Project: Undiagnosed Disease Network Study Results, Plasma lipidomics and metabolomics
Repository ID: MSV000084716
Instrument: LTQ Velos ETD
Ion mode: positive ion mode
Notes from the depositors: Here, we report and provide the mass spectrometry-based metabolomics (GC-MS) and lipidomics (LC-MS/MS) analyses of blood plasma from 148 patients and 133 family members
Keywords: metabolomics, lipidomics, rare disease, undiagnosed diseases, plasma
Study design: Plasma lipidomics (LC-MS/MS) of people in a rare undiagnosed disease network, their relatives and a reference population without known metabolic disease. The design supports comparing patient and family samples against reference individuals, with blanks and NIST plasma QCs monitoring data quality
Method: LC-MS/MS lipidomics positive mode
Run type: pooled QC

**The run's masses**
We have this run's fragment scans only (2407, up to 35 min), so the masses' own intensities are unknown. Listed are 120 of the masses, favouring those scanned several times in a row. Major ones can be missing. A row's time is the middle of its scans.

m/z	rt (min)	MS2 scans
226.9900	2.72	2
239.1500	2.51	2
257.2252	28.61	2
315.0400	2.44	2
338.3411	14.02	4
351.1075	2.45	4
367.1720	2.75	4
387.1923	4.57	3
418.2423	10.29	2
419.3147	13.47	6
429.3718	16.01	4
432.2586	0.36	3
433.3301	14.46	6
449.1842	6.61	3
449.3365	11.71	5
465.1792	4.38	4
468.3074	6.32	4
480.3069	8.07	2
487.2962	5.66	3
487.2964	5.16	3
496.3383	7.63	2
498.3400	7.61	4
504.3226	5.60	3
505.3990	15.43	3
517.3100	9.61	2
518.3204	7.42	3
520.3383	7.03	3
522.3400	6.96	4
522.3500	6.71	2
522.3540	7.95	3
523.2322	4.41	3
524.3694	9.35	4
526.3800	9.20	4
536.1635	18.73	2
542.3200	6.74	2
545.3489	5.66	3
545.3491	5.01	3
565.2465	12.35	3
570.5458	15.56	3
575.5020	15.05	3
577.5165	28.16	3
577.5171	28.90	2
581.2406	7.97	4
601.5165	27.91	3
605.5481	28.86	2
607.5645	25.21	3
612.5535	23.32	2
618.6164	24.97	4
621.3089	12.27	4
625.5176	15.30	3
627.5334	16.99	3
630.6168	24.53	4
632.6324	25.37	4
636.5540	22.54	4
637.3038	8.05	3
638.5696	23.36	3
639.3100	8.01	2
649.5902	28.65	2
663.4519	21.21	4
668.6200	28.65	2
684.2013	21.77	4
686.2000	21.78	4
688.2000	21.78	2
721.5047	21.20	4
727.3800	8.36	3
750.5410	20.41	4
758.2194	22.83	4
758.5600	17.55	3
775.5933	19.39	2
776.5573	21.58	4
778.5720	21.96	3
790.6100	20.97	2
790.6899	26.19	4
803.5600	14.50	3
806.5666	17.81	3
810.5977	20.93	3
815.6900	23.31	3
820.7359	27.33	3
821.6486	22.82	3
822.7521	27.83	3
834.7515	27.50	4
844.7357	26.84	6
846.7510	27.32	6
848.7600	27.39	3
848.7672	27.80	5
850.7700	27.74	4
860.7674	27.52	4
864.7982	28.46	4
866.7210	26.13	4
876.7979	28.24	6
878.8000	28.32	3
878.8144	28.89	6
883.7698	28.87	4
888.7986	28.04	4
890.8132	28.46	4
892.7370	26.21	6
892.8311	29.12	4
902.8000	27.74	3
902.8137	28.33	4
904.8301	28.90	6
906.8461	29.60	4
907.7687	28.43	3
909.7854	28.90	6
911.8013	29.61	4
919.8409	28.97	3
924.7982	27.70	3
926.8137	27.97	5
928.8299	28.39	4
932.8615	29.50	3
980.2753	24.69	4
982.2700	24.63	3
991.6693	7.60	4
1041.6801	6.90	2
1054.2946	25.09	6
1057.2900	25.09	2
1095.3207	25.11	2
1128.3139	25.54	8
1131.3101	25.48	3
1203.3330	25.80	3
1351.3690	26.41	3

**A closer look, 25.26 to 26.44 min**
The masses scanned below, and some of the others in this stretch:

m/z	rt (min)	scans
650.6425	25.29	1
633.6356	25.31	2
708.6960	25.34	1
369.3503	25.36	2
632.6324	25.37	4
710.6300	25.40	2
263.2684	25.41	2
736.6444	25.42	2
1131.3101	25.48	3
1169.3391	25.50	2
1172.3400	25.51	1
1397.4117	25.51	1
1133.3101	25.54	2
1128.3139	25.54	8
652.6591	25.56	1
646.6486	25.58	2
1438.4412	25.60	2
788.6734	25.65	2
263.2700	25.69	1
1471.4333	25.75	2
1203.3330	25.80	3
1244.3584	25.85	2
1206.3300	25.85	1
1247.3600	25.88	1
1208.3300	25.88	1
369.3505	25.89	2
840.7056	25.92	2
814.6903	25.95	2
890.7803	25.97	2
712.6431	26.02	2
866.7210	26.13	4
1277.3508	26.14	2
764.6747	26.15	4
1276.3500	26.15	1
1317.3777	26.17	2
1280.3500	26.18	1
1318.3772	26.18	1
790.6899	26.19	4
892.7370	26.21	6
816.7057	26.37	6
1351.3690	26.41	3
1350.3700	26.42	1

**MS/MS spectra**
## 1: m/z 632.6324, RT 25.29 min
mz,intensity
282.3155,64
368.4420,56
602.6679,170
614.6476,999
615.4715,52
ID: Tentative composition C42H82NO2+. This scan alone may not settle the call. Some main peaks are unassigned, so the spectrum may be mixed.

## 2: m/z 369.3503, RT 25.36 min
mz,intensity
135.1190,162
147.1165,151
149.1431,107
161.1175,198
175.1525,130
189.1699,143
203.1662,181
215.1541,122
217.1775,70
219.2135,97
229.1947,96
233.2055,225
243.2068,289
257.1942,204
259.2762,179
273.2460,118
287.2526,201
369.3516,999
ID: Tentative composition C27H45+. This scan alone may not settle the call.

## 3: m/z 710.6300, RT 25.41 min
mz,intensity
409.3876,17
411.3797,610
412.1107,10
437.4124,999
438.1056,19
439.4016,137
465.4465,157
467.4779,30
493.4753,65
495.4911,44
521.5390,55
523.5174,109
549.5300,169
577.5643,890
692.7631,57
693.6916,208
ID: The ion is C43H84NO6+. This scan alone may not settle the call.

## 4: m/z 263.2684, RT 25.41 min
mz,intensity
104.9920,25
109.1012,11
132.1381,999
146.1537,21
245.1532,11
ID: Tentative composition C14H35N2O2+. Confidence 0.74.
Assigned peaks:
132.1381 C7H18NO+ (C7H17NO lost)

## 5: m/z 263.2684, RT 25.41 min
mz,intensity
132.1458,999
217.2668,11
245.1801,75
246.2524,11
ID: Tentative composition C14H35N2O2+. This scan alone may not settle the call. Some main peaks are unassigned, so the spectrum may be mixed.

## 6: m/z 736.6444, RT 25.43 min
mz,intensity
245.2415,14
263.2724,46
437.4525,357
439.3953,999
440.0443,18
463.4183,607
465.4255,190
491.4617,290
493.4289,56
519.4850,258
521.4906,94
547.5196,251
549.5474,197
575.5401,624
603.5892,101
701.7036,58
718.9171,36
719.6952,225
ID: Tentative composition C45H86NO6+. This scan alone may not settle the call.

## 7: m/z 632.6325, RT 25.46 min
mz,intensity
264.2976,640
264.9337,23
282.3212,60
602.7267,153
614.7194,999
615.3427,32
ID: Tentative composition C42H82NO2+. This scan alone may not settle the call. Some main peaks are unassigned, so the spectrum may be mixed.

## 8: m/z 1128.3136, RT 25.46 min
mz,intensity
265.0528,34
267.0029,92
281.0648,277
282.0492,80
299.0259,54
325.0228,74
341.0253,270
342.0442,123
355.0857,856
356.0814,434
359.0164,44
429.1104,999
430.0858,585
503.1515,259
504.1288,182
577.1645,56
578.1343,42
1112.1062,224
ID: Reads as siloxane background ion. This scan alone may not settle the call. Confidence 0.93.

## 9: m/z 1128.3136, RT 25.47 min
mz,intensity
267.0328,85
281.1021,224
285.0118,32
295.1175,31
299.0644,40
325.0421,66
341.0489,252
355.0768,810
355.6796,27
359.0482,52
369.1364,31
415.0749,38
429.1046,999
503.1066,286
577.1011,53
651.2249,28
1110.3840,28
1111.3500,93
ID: Reads as siloxane background ion. This scan alone may not settle the call. Confidence 0.93.

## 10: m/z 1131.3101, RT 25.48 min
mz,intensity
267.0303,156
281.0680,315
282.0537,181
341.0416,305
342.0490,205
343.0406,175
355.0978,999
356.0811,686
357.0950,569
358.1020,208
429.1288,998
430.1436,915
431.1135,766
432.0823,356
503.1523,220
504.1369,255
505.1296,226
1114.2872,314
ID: Reads as siloxane background ion. This scan alone may not settle the call. Confidence 0.93.

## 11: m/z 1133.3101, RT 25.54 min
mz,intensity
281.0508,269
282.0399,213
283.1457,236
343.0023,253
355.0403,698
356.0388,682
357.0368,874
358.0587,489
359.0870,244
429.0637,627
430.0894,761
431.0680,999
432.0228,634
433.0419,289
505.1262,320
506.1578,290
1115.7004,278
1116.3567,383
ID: Reads as siloxane background ion. This scan alone may not settle the call. Confidence 0.93.

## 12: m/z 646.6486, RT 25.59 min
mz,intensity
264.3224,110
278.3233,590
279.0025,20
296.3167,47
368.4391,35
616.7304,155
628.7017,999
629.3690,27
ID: The ion is C43H84NO2+. This scan alone may not settle the call. Some main peaks are unassigned, so the spectrum may be mixed.

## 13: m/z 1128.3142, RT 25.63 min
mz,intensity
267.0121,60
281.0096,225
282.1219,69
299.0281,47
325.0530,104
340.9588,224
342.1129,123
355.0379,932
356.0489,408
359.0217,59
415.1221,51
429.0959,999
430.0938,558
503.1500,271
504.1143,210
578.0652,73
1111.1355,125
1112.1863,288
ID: Reads as siloxane background ion. This scan alone may not settle the call. Confidence 0.93.

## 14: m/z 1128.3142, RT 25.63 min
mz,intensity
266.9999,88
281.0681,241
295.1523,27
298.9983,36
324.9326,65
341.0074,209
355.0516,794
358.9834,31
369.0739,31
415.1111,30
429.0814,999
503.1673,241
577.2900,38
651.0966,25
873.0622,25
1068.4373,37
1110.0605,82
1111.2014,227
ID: Reads as siloxane background ion. This scan alone may not settle the call. Confidence 0.93.

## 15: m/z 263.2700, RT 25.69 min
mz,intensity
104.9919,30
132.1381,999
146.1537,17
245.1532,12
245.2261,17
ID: Tentative composition C14H35N2O2+. Confidence 0.74.
Assigned peaks:
132.1381 C7H18NO+ (C7H17NO lost)

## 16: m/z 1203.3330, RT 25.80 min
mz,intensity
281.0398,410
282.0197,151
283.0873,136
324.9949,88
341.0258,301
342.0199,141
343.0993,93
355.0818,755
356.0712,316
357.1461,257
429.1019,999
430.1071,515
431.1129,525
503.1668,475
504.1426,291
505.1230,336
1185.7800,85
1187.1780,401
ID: Reads as siloxane background ion. This scan alone may not settle the call. Confidence 0.93.

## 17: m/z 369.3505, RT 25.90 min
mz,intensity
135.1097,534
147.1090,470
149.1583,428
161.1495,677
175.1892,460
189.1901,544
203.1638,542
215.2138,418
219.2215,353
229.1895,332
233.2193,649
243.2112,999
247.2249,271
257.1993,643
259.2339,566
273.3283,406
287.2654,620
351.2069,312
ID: Tentative composition C27H45+. Some main peaks are unassigned, so the spectrum may be mixed.

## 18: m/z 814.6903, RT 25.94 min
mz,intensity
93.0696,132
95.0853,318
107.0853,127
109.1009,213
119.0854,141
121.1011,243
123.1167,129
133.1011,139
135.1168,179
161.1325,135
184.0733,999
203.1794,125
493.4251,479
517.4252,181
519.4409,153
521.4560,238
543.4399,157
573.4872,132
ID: Small ions: 161.1325 C12H17+, 135.1168 C10H15+, 133.1011 C10H13+, 123.1167 C9H15+, 121.1011 C9H13+, 119.0854 C9H11+, 109.1009 C8H13+, 107.0853 C8H11+, 95.0853 C7H11+, 93.0696 C7H9+.

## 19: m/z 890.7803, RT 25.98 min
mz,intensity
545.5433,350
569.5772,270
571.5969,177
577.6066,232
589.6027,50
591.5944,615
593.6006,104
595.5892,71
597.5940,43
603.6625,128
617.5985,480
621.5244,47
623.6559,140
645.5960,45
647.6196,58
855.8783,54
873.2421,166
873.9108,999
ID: Tentative composition C55H104NO7+. This scan alone may not settle the call.

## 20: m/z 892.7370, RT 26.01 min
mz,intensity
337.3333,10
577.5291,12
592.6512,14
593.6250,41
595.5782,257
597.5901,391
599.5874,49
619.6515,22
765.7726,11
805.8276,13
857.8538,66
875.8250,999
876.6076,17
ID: Tentative composition C57H98NO6+. Some main peaks are unassigned, so the spectrum may be mixed.

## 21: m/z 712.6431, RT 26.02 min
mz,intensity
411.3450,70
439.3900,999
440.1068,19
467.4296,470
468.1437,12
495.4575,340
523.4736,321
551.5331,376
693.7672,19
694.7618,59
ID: Tentative composition C43H86NO6+. This scan alone may not settle the call.

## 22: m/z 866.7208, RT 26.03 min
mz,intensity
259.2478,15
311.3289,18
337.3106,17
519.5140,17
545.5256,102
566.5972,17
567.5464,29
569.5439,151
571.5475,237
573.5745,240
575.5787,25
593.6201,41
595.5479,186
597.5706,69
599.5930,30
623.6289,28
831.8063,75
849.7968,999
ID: The ion is C55H96NO6+. This scan alone may not settle the call. Some main peaks are unassigned, so the spectrum may be mixed.

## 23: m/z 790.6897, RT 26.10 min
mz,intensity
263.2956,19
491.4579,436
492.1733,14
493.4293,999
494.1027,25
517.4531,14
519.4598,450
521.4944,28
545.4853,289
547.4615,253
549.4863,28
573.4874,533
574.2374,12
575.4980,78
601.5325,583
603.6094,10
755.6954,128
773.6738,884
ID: The ion is C49H92NO6+. This scan alone may not settle the call.

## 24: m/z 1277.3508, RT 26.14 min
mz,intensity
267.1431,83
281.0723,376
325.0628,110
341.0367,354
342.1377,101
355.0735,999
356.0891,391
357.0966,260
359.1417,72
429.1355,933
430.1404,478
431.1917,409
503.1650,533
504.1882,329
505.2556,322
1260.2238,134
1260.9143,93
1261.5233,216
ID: Reads as siloxane background ion. This scan alone may not settle the call. Confidence 0.93.

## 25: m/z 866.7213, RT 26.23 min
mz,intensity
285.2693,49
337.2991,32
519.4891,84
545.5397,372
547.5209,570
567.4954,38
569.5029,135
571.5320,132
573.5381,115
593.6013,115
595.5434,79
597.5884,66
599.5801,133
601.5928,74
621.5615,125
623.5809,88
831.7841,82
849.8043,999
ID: The ion is C55H96NO6+. This scan alone may not settle the call.

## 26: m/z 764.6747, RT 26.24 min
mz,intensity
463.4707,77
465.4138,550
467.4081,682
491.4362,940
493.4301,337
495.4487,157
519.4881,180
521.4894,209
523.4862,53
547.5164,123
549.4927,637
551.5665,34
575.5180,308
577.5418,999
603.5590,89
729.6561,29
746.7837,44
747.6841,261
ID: Tentative composition C47H90NO6+.

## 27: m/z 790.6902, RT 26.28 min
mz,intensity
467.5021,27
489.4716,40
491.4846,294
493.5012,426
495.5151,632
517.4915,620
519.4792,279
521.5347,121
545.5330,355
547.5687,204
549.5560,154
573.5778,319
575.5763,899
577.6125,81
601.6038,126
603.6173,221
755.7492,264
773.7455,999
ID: Tentative composition C49H92NO6+.

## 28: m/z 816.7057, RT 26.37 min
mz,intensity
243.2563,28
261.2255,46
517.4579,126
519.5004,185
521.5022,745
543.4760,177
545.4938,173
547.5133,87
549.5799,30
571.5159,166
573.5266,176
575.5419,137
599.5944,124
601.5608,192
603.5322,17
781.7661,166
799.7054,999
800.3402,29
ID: Tentative composition C51H94NO6+. Confidence 0.80.
Assigned peaks:
543.4760 C36H63O3+
545.4938 C36H65O3+
599.5944 C38H79O4+
799.7054 C51H93NO5+•

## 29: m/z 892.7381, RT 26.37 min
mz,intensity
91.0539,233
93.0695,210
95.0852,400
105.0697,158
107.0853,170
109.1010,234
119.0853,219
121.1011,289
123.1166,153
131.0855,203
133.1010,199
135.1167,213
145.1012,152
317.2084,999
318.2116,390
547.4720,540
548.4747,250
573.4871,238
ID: The ion is C57H98NO6+. Confidence 1.00. Likely class: Glycerolipids.
Assigned peaks:
91.0539 C7H7+
93.0695 C7H9+
95.0852 C7H11+
105.0697 C8H9+
107.0853 C8H11+
109.1010 C8H13+
119.0853 C9H11+
121.1011 C9H13+
123.1166 C9H15+
131.0855 C10H11+
133.1010 C10H13+
135.1167 C10H15+
145.1012 C11H13+
547.4720 C35H63O4+
573.4871 C37H65O4+

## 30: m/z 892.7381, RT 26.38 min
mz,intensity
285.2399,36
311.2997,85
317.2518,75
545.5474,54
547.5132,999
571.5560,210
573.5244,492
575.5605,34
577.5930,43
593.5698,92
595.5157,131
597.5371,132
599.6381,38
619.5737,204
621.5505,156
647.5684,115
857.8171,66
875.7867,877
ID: Tentative composition C57H98NO6+.

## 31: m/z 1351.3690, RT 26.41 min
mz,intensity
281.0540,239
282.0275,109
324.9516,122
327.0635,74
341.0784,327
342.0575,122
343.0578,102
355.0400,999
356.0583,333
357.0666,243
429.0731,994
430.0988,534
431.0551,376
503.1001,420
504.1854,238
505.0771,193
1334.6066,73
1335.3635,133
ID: Reads as siloxane background ion. This scan alone may not settle the call. Confidence 0.93.

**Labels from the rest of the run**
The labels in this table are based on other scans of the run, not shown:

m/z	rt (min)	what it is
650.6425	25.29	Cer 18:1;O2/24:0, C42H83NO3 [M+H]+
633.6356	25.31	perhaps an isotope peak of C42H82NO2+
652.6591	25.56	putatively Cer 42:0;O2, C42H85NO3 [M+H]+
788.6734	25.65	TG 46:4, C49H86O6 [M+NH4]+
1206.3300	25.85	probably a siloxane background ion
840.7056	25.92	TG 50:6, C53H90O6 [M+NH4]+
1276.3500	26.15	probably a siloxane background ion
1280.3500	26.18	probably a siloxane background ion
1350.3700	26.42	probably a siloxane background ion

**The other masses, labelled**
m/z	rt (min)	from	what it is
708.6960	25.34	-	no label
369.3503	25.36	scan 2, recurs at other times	tentatively C27H45+ (perhaps background, or a peak's tail)
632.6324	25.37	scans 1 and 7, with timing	probably [M+H-H2O]+ of the molecule that gives 650.6425 (Cer 18:1;O2/24:0)
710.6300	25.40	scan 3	probably C43H84NO6+
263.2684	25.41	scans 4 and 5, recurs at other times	tentatively C14H35N2O2+ (perhaps background, or a peak's tail)
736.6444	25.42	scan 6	tentatively C45H86NO6+
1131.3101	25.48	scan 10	probably a siloxane background ion
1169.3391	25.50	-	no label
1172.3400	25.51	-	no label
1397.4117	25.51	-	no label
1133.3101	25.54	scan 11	probably a siloxane background ion
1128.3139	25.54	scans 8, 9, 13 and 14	probably a siloxane background ion
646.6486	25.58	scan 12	probably C43H84NO2+ (the spectrum may be mixed)
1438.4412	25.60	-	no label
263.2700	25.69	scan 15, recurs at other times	tentatively C14H35N2O2+ (perhaps background, or a peak's tail)
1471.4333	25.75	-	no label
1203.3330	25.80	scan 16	probably a siloxane background ion
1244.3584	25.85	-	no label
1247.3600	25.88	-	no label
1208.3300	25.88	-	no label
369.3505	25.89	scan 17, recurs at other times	tentatively C27H45+ (the spectrum may be mixed) (perhaps background, or a peak's tail)
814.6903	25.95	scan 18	no label
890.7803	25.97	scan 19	tentatively C55H104NO7+
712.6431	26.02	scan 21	tentatively C43H86NO6+
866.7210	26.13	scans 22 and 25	probably C55H96NO6+ (the spectrum may be mixed)
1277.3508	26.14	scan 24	probably a siloxane background ion
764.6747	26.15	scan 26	tentatively C47H90NO6+
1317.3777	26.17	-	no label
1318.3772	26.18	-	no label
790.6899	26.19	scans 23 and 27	probably C49H92NO6+
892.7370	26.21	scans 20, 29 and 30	tentatively C57H98NO6+ (the spectrum may be mixed)
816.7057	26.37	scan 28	tentatively C51H94NO6+
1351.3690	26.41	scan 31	probably a siloxane background ion

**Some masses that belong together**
- At 25.29 min, 2 masses probably come from one molecule, Cer 18:1;O2/24:0 (C42H83NO3): 650.6425 [M+H]+ and 632.6324 [M+H-H2O]+.